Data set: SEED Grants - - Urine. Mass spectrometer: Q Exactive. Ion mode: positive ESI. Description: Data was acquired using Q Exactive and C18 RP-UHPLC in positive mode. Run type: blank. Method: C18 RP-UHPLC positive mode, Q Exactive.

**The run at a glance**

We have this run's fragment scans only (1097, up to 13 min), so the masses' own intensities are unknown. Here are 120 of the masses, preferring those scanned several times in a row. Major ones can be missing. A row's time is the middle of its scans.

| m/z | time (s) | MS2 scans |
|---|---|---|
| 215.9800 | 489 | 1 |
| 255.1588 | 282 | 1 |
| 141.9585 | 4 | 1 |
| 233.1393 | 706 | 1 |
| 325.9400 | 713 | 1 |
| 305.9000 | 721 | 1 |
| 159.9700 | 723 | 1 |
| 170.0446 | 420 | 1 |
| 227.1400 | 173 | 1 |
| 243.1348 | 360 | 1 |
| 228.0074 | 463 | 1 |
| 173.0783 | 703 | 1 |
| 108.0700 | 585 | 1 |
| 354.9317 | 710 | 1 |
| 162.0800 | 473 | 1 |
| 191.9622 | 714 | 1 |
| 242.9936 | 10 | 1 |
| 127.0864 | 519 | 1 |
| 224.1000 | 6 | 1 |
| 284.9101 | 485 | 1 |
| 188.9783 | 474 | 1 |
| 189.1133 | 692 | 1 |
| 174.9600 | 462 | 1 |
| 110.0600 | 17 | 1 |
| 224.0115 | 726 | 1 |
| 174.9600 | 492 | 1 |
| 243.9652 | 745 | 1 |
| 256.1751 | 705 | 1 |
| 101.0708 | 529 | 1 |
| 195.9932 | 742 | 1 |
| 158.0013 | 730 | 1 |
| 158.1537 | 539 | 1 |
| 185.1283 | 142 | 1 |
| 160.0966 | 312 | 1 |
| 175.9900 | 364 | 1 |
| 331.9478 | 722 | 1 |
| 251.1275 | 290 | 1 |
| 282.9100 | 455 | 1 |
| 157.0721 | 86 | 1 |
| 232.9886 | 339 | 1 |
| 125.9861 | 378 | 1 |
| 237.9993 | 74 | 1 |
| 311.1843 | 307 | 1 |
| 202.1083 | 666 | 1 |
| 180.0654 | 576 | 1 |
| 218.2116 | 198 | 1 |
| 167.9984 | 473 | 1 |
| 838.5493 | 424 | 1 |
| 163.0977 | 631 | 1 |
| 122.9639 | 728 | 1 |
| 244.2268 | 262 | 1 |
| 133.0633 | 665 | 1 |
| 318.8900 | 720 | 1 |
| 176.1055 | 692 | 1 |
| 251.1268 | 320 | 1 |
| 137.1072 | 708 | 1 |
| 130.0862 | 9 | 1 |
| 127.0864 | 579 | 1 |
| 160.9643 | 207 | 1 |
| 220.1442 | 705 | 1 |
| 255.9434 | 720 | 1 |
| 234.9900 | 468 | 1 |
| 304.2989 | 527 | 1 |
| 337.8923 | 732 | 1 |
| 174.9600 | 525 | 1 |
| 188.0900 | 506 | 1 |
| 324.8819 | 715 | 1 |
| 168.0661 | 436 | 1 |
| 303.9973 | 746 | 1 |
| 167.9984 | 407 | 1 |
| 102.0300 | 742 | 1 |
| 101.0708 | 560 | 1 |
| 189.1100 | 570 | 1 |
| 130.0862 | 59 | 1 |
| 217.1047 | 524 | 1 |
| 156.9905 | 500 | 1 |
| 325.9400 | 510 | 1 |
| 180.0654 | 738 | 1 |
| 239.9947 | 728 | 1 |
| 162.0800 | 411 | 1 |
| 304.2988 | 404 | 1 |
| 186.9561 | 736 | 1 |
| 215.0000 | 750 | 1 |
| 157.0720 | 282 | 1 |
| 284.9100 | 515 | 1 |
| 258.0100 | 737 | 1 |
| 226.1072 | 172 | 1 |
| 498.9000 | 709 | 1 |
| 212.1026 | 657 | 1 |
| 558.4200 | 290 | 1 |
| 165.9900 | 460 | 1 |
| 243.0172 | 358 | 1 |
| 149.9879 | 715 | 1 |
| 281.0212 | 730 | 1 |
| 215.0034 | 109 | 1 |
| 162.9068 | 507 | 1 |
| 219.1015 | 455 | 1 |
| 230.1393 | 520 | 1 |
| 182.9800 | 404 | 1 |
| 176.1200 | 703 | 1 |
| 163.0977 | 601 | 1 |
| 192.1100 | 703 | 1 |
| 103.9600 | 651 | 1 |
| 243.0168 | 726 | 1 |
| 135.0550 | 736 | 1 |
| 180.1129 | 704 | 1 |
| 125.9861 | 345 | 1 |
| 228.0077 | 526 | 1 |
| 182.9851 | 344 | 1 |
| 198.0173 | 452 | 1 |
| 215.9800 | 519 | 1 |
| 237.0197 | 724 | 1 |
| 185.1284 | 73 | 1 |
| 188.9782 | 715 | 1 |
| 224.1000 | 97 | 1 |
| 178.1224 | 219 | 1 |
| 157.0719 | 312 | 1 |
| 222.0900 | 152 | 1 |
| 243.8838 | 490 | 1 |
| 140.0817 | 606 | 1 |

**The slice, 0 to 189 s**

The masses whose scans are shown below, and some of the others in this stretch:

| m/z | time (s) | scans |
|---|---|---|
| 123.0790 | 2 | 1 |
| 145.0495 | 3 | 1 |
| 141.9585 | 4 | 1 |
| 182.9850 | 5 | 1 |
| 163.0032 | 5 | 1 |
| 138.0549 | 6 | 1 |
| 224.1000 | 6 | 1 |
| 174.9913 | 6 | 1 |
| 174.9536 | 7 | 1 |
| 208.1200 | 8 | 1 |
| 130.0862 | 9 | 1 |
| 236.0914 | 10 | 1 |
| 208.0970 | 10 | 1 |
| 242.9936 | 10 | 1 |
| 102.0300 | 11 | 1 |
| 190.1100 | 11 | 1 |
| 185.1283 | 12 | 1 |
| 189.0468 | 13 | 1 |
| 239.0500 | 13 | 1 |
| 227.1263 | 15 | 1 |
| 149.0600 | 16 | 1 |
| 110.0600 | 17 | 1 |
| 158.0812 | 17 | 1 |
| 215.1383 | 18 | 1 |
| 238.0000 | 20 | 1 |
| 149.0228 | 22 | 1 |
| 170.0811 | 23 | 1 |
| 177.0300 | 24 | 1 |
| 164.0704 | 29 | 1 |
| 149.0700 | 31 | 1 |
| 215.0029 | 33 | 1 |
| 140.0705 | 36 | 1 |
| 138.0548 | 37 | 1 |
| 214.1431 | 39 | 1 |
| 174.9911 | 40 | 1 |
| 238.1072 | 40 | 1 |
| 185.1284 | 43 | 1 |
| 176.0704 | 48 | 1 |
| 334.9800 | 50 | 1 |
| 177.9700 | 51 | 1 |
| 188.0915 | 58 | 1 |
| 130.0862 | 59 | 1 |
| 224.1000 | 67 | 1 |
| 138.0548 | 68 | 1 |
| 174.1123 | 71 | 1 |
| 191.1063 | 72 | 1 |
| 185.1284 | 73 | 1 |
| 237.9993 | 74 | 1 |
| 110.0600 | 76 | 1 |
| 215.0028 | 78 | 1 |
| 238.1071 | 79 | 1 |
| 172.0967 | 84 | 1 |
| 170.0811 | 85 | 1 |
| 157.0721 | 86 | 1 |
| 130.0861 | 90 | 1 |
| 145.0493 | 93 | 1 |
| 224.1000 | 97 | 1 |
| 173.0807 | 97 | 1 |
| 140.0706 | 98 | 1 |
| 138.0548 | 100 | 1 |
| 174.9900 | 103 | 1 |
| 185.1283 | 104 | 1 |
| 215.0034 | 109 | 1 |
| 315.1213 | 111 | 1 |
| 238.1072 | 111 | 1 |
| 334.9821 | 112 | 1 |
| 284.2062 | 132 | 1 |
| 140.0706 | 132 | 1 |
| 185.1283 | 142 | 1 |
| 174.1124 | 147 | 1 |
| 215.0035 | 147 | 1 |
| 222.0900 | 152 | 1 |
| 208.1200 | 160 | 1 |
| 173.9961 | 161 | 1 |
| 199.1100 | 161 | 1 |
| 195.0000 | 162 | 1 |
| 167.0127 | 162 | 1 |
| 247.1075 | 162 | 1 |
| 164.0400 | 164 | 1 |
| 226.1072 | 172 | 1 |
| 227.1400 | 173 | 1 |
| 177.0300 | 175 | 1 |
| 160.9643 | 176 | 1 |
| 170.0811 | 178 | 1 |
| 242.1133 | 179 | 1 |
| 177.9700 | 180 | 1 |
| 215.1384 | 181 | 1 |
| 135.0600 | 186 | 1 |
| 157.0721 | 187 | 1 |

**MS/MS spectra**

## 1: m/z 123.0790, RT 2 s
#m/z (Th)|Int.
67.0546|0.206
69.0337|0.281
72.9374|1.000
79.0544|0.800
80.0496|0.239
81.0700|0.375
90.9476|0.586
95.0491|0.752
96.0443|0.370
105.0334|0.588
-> The ion is C8H11O+.

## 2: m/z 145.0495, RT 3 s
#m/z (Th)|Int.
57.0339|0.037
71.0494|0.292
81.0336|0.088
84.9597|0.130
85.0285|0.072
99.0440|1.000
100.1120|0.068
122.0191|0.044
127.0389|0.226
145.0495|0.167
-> The ion is C6H9O4+.
Peak formulas, by exact mass: m/z 145.0495 C6H9O4+ precursor; m/z 127.0389 C6H7O3+ (loss of H2O); m/z 99.0440 C5H7O2+ (loss of CH2O2); m/z 85.0285 C4H5O2+ (loss of C2H4O2); m/z 81.0336 C5H5O+ (loss of CH2O2 + H2O); m/z 71.0494 C4H7O+ (loss of C2H2O3)

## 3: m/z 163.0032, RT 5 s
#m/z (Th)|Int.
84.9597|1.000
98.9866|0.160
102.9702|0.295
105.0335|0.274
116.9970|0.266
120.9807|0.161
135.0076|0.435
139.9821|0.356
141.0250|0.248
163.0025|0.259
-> Probably not a sample metabolite as such: calcium adduct ion, CaC3H6N3ONa+.

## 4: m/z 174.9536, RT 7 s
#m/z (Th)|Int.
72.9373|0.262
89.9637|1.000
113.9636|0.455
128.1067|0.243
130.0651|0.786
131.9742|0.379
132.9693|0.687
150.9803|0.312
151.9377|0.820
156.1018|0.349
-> No annotation.

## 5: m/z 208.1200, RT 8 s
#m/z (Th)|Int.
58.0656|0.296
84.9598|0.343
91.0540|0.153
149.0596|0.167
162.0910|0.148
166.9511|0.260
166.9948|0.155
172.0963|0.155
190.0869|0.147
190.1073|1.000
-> Low-mass fragments fit 58.0656 C3H8N+.

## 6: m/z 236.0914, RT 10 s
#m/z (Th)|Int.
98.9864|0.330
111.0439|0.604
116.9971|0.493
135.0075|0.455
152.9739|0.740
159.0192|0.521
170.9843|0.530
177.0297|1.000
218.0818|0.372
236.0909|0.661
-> Probably not a sample metabolite as such: calcium adduct ion, CaC6H18N3O4+.

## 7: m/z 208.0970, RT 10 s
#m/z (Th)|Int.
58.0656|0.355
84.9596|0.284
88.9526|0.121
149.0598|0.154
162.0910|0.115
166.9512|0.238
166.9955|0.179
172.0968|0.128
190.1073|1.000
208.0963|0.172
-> Tentative composition C11H14NO3+. The call may need more than this one scan. Much of the strong signal is not assigned to this ion.

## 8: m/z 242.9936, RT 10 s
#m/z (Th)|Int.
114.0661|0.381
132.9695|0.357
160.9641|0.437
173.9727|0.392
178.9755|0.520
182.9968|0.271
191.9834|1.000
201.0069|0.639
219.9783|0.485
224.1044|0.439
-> Likely inorganic or metal-containing ion. A better scan would help confirm this.

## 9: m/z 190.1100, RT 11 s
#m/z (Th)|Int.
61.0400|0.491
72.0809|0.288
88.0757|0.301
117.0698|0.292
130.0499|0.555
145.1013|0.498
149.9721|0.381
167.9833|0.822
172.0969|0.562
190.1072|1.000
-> Low-mass fragments fit 145.1013 C11H13+, 117.0698 C9H9+, 72.0809 C4H10N+.

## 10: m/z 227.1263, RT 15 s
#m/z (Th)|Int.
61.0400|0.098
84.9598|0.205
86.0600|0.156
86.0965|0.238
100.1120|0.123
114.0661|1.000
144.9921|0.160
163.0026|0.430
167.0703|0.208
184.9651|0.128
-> Possibly a dimer of the ion at 114.0661. Low-mass fragments fit 114.0661 C4H8N3O+, 86.0965 C5H12N+. Commonly read as 86.0965 (leucine or isoleucine immonium), though other structures fit.

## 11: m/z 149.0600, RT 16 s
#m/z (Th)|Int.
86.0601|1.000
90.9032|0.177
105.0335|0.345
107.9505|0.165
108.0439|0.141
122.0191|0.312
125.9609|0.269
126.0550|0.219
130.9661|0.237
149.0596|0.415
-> Low-mass fragments fit 86.0601 C4H8NO+.

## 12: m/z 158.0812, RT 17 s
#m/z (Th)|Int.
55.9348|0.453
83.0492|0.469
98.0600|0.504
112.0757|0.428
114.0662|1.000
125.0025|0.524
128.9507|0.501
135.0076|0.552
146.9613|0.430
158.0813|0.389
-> Ion C7H12NO3+, likely [M+H]+ of C7H11NO3; structure open. Much of the strong signal is not assigned to this ion.

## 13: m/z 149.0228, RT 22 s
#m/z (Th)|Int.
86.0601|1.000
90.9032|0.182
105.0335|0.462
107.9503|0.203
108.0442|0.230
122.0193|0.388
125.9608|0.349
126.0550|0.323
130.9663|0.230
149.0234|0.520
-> Mass differences fit CO2 to 105.0335. Low-mass fragments fit 86.0601 C4H8NO+.

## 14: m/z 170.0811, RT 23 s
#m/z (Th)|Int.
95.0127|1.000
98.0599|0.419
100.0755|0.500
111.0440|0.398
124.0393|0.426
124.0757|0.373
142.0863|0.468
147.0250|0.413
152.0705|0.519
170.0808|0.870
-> The ion is C8H12NO3+.
Peak formulas, by exact mass: m/z 170.0808 C8H12NO3+ precursor; m/z 152.0705 C8H10NO2+ (loss of H2O); m/z 142.0863 C7H12NO2+ (loss of CO); m/z 124.0757 C7H10NO+ (loss of CH2O2); m/z 124.0393 C6H6NO2+ (loss of C2H6O); m/z 111.0440 C6H7O2+ (loss of C2H5NO); m/z 100.0755 C5H10NO+ (loss of C3H2O2); m/z 98.0599 C5H8NO+ (loss of C3H4O2); m/z 95.0127 C5H3O2+ (loss of C3H9NO)

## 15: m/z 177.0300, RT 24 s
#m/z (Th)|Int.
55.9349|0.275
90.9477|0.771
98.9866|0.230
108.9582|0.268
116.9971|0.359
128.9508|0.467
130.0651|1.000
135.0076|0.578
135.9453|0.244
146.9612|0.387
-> Likely inorganic or metal-containing ion. A better scan would help confirm this.

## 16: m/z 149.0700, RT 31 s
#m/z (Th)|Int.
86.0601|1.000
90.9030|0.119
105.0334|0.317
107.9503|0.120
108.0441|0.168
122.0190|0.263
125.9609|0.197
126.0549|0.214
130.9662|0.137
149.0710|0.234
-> Ion C8H9N2O+, likely [M+H]+ of C8H8N2O; structure open.

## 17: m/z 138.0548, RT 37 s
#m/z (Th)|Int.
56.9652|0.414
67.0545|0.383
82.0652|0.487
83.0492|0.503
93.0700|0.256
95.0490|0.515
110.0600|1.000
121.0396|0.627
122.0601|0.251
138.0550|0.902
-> The ion is C7H8NO2+.
Peak formulas, by exact mass: m/z 138.0550 C7H8NO2+ precursor; m/z 110.0600 C6H8NO+ (loss of CO); m/z 95.0490 C6H7O+ (loss of HNCO); m/z 83.0492 C5H7O+ (loss of C2HNO); m/z 82.0652 C5H8N+ (loss of C2O2); m/z 67.0545 C5H7+ (loss of C2HNO2)

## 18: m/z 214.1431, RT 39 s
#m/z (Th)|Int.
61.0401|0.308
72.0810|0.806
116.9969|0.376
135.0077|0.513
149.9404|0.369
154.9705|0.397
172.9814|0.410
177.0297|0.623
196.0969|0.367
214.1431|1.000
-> Tentative composition C11H20NO3+.

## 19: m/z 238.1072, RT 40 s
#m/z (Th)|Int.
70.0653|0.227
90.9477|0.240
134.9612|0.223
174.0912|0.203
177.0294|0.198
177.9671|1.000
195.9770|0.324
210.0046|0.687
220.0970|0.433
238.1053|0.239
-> Ion C12H16NO4+, likely [M+H]+ of C12H15NO4; structure open. Much of the strong signal is not assigned to this ion.

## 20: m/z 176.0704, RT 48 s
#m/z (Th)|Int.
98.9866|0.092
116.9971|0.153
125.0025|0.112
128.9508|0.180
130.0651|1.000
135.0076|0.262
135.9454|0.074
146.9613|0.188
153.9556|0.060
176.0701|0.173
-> Tentatively Indole-3-acetic acid, O=C(O)Cc1c[nH]c2ccccc12 (C10H9NO2, [M+H]+).
Possible structures for C10H9NO2 [M+H]+ (probability): Indole-3-acetic acid, O=C(O)Cc1c[nH]c2ccccc12, p=56%; none of these, p=44%
Peak formulas, by exact mass: m/z 176.0701 C10H10NO2+ precursor; m/z 130.0651 C9H8N+ (loss of CH2O2)

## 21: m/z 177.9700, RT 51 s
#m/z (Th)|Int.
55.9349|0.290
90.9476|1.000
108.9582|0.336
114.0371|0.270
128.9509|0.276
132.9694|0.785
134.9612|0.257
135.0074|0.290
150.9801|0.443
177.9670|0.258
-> Likely inorganic or metal-containing ion.

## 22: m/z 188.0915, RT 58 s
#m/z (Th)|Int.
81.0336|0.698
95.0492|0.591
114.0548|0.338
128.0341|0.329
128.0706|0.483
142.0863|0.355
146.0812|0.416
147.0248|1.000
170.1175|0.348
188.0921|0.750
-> Ion C8H14NO4+, likely [M+H]+ of C8H13NO4; structure open.
Peak formulas, by exact mass: m/z 188.0921 C8H14NO4+ precursor; m/z 146.0812 C6H12NO3+ (loss of C2H2O); m/z 142.0863 C7H12NO2+ (loss of CH2O2); m/z 128.0706 C6H10NO2+ (loss of C2H4O2); m/z 128.0341 C5H6NO3+ (loss of C3H8O); m/z 114.0548 C5H8NO2+ (loss of C3H6O2); m/z 95.0492 C6H7O+ (loss of C2H7NO3); m/z 81.0336 C5H5O+

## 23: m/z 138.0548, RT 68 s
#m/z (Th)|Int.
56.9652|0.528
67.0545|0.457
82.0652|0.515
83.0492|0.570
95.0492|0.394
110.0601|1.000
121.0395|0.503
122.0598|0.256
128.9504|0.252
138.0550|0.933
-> The ion is C7H8NO2+.
Peak formulas, by exact mass: m/z 138.0550 C7H8NO2+ precursor; m/z 110.0601 C6H8NO+ (loss of CO); m/z 95.0492 C6H7O+ (loss of HNCO); m/z 83.0492 C5H7O+ (loss of C2HNO); m/z 82.0652 C5H8N+ (loss of C2O2); m/z 67.0545 C5H7+ (loss of C2HNO2)

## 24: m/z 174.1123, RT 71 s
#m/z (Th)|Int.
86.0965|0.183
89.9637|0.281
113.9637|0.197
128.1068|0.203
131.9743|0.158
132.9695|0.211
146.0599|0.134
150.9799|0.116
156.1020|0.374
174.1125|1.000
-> Ion C8H16NO3+, likely [M+H]+ of C8H15NO3; structure open.
Possible structures for C8H15NO3 [M+H]+ (probability): N-acetyl-l-leucine, CC(=O)NC(CC(C)C)C(=O)O, p=18%; N-Acetyl-allo-isoleucine, CCC(C)C(NC(C)=O)C(=O)O, p=4%; N-acetyl-d-norleucine, CCCCC(NC(C)=O)C(=O)O, p=4%; none of these, p=74%
Peak formulas, by exact mass: m/z 174.1125 C8H16NO3+ precursor; m/z 156.1020 C8H14NO2+ (loss of H2O); m/z 128.1068 C7H14NO+ (loss of CH2O2); m/z 86.0965 C5H12N+ (loss of C3H4O3)

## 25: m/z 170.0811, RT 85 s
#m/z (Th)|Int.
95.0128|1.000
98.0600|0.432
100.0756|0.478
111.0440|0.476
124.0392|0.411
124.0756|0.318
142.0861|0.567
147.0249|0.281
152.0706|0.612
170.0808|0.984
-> The ion is C8H12NO3+.
Peak formulas, by exact mass: m/z 170.0808 C8H12NO3+ precursor; m/z 152.0706 C8H10NO2+ (loss of H2O); m/z 142.0861 C7H12NO2+ (loss of CO); m/z 124.0756 C7H10NO+ (loss of CH2O2); m/z 124.0392 C6H6NO2+ (loss of C2H6O); m/z 111.0440 C6H7O2+ (loss of C2H5NO); m/z 100.0756 C5H10NO+ (loss of C3H2O2); m/z 98.0600 C5H8NO+ (loss of C3H4O2); m/z 95.0128 C5H3O2+ (loss of C3H9NO)

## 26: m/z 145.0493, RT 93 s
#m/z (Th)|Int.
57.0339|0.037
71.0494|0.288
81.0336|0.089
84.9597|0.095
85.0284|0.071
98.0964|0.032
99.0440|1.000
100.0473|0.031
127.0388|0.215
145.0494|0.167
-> The ion is C6H9O4+.
Peak formulas, by exact mass: m/z 145.0494 C6H9O4+ precursor; m/z 127.0388 C6H7O3+ (loss of H2O); m/z 99.0440 C5H7O2+ (loss of CH2O2); m/z 85.0284 C4H5O2+ (loss of C2H4O2); m/z 81.0336 C5H5O+ (loss of CH2O2 + H2O); m/z 71.0494 C4H7O+ (loss of C2H2O3)

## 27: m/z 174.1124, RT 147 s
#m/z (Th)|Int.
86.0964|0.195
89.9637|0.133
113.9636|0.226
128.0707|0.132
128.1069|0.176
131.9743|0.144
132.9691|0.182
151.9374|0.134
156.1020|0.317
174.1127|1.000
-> Ion C8H16NO3+, likely [M+H]+ of C8H15NO3; structure open.
Possible structures for C8H15NO3 [M+H]+ (probability): N-acetyl-l-leucine, CC(=O)NC(CC(C)C)C(=O)O, p=15%; N-Acetyl-allo-isoleucine, CCC(C)C(NC(C)=O)C(=O)O, p=4%; N-acetyl-d-norleucine, CCCCC(NC(C)=O)C(=O)O, p=4%; none of these, p=77%
Peak formulas, by exact mass: m/z 174.1127 C8H16NO3+ precursor; m/z 156.1020 C8H14NO2+ (loss of H2O); m/z 128.1069 C7H14NO+ (loss of CH2O2); m/z 128.0707 C6H10NO2+ (loss of C2H6O); m/z 86.0964 C5H12N+ (loss of C3H4O3)

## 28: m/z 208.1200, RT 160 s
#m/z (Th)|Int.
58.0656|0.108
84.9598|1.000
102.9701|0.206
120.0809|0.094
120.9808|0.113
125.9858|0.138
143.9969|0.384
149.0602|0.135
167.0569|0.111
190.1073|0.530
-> Low-mass fragments fit 58.0656 C3H8N+.

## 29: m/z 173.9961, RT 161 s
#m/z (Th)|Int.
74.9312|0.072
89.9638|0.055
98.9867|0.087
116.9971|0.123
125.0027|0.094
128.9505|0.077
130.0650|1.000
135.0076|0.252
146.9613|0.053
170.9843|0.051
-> Probably not a sample metabolite as such: iron adduct ion, FeC3H8N3O2+. A better scan would help confirm this.

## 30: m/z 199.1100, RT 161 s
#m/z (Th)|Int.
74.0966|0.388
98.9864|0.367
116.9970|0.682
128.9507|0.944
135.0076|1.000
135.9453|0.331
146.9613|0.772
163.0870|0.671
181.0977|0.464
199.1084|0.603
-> Low-mass fragments fit 74.0966 C4H12N+.

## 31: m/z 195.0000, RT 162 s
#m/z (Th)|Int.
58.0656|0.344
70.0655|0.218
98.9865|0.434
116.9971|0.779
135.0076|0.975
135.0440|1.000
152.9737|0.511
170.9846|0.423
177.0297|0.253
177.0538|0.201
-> Probably not a sample metabolite as such: calcium adduct ion, CaC4H11O4S+.

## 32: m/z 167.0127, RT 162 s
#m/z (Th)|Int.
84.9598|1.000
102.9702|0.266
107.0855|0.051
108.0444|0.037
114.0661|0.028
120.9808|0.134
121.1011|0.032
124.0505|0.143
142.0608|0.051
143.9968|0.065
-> Likely inorganic or metal-containing ion. A better scan would help confirm this.

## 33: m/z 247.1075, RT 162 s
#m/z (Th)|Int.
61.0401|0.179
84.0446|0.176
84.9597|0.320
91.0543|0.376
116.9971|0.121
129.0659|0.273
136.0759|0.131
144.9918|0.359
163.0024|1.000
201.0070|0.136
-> The ion is C13H15N2O3+. Much of the strong signal is not assigned to this ion.

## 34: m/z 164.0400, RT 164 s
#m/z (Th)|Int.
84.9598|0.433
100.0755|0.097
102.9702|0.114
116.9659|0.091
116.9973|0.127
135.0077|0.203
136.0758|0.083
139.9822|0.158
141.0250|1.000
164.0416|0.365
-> Not annotated.

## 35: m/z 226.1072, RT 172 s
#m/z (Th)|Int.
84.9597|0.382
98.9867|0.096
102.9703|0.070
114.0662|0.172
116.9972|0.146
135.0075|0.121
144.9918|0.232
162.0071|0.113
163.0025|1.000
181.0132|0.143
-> Tentative composition C11H16NO4+. Much of the strong signal is not assigned to this ion.

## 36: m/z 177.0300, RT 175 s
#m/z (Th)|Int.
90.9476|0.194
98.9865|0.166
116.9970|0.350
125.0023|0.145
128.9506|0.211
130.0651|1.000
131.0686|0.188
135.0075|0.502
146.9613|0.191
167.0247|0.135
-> No confident match or formula.

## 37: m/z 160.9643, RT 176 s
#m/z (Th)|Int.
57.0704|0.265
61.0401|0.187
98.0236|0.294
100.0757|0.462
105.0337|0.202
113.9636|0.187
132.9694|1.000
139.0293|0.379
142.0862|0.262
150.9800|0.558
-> Mass differences fit CO to 132.9694.

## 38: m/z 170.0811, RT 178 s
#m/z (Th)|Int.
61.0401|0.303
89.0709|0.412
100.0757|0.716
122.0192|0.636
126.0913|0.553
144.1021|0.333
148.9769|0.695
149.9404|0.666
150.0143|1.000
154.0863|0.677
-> The ion is C8H12NO3+. A better scan would help confirm this. Much of the strong signal is not assigned to this ion.

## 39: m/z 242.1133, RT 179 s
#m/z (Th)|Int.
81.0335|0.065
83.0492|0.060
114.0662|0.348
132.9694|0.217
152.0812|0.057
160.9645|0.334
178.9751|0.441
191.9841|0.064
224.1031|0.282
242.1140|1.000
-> Mass differences fit H2O to 224.1031. Low-mass fragments fit 152.0812 C7H10N3O+, 114.0662 C4H8N3O+, 83.0492 C5H7O+, 81.0335 C5H5O+.

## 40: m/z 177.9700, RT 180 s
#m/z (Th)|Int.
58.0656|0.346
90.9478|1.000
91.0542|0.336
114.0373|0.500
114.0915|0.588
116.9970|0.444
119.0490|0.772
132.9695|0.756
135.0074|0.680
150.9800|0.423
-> Likely inorganic or metal-containing ion. A better scan would help confirm this.

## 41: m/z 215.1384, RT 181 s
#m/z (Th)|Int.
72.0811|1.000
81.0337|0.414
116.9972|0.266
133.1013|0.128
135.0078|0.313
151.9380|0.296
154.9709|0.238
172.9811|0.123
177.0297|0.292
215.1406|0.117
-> Tentative composition C10H19N2O3+. A better scan would help confirm this.

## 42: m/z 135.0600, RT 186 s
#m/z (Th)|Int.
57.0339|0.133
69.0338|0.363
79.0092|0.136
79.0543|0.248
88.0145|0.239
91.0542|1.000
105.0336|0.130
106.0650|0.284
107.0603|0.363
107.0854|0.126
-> Low-mass fragments fit 57.0339 C3H5O+.

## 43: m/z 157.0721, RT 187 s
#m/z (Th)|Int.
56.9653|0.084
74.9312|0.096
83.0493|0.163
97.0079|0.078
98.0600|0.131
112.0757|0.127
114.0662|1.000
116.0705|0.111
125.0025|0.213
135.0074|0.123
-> Ion C5H9N4O2+, likely [M+H]+ of C5H8N4O2; structure open.
Peak formulas, by exact mass: m/z 114.0662 C4H8N3O+ (loss of HNCO)

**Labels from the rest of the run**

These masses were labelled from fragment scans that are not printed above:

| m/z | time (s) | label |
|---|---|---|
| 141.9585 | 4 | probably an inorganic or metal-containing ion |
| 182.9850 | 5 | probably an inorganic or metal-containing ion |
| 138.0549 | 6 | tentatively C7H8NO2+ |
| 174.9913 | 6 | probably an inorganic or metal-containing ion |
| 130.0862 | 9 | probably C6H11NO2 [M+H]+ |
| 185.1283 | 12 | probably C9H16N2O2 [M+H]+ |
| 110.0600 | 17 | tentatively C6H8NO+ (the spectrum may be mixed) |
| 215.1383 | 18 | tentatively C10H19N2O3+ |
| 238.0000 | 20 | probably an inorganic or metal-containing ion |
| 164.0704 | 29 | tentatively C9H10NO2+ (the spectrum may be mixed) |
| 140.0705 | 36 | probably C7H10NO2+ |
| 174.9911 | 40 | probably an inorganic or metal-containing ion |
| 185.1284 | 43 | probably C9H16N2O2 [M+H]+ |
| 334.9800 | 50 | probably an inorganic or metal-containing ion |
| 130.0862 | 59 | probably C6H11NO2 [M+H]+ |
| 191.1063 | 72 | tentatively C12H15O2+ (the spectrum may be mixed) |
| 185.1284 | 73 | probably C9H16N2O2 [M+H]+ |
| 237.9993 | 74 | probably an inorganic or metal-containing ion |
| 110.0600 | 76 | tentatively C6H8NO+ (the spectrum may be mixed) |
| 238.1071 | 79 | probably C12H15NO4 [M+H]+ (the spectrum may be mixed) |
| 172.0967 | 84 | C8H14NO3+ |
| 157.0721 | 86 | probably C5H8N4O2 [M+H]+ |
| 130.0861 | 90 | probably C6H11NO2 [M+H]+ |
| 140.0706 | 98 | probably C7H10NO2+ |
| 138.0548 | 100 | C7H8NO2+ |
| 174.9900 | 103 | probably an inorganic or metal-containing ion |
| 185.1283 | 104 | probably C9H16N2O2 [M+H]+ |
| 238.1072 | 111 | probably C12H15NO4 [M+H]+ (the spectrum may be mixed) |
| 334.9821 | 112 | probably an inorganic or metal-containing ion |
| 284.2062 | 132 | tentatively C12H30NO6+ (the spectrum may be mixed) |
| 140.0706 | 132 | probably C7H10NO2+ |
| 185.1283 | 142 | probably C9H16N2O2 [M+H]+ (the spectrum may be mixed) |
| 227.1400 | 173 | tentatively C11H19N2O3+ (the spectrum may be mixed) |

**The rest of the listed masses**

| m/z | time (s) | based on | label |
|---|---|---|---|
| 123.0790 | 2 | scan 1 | probably C8H11O+ |
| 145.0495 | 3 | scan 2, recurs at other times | C6H9O4+ (perhaps background, or a peak's tail) |
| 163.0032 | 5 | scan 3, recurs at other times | probably a calcium adduct ion (perhaps background, or a peak's tail) |
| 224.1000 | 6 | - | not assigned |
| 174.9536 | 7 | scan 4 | not assigned |
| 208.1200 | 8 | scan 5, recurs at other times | not assigned (perhaps background, or a peak's tail) |
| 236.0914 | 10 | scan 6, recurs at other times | probably a calcium adduct ion (perhaps background, or a peak's tail) |
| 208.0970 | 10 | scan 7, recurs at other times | tentatively C11H14NO3+ (the spectrum may be mixed) (perhaps background, or a peak's tail) |
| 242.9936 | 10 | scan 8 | probably an inorganic or metal-containing ion |
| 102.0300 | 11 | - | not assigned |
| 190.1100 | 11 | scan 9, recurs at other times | not assigned (perhaps background, or a peak's tail) |
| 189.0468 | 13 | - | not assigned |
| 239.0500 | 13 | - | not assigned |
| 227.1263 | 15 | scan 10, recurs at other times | not assigned (perhaps background, or a peak's tail) |
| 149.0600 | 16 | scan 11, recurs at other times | not assigned (perhaps background, or a peak's tail) |
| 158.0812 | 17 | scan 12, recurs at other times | probably C7H11NO3 [M+H]+ (the spectrum may be mixed) (perhaps background, or a peak's tail) |
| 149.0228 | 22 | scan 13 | not assigned |
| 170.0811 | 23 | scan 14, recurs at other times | C8H12NO3+ (perhaps background, or a peak's tail) |
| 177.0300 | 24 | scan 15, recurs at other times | probably an inorganic or metal-containing ion (perhaps background, or a peak's tail) |
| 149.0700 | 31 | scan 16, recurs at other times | probably C8H8N2O [M+H]+ (perhaps background, or a peak's tail) |
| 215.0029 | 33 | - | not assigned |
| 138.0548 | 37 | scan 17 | C7H8NO2+ |
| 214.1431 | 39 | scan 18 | tentatively C11H20NO3+ |
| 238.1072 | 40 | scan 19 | probably C12H15NO4 [M+H]+ (the spectrum may be mixed) |
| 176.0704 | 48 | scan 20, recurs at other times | tentatively Indole-3-acetic acid, C10H9NO2 [M+H]+ (perhaps background, or a peak's tail) |
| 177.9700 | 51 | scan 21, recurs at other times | probably an inorganic or metal-containing ion (perhaps background, or a peak's tail) |
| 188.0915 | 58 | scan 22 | probably C8H13NO4 [M+H]+ |
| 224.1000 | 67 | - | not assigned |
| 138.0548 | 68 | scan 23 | C7H8NO2+ |
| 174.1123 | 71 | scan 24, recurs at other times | probably C8H15NO3 [M+H]+ (perhaps background, or a peak's tail) |
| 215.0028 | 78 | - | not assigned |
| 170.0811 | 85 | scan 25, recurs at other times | C8H12NO3+ (perhaps background, or a peak's tail) |
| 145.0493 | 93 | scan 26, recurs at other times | C6H9O4+ (perhaps background, or a peak's tail) |
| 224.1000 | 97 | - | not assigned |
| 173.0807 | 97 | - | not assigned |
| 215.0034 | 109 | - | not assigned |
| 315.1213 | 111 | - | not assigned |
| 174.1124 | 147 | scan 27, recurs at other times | probably C8H15NO3 [M+H]+ (perhaps background, or a peak's tail) |
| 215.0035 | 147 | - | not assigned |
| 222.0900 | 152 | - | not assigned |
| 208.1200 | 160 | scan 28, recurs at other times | not assigned (perhaps background, or a peak's tail) |
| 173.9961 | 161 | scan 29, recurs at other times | probably an iron adduct ion (perhaps background, or a peak's tail) |
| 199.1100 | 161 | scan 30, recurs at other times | not assigned (perhaps background, or a peak's tail) |
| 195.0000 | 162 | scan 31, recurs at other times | probably a calcium adduct ion (perhaps background, or a peak's tail) |
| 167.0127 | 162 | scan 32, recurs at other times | probably an inorganic or metal-containing ion (perhaps background, or a peak's tail) |
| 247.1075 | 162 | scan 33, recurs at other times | probably C13H15N2O3+ (the spectrum may be mixed) (perhaps background, or a peak's tail) |
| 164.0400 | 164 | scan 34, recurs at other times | not assigned (perhaps background, or a peak's tail) |
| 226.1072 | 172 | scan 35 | tentatively C11H16NO4+ (the spectrum may be mixed) |
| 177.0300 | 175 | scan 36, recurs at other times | not assigned (perhaps background, or a peak's tail) |
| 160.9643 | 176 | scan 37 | not assigned |
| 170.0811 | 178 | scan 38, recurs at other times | probably C8H12NO3+ (the spectrum may be mixed) (perhaps background, or a peak's tail) |
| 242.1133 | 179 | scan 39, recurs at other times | not assigned (perhaps background, or a peak's tail) |
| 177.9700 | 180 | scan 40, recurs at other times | probably an inorganic or metal-containing ion (perhaps background, or a peak's tail) |
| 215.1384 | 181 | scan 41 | tentatively C10H19N2O3+ |
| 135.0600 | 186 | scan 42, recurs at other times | not assigned (perhaps background, or a peak's tail) |
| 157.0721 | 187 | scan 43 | probably C5H8N4O2 [M+H]+ |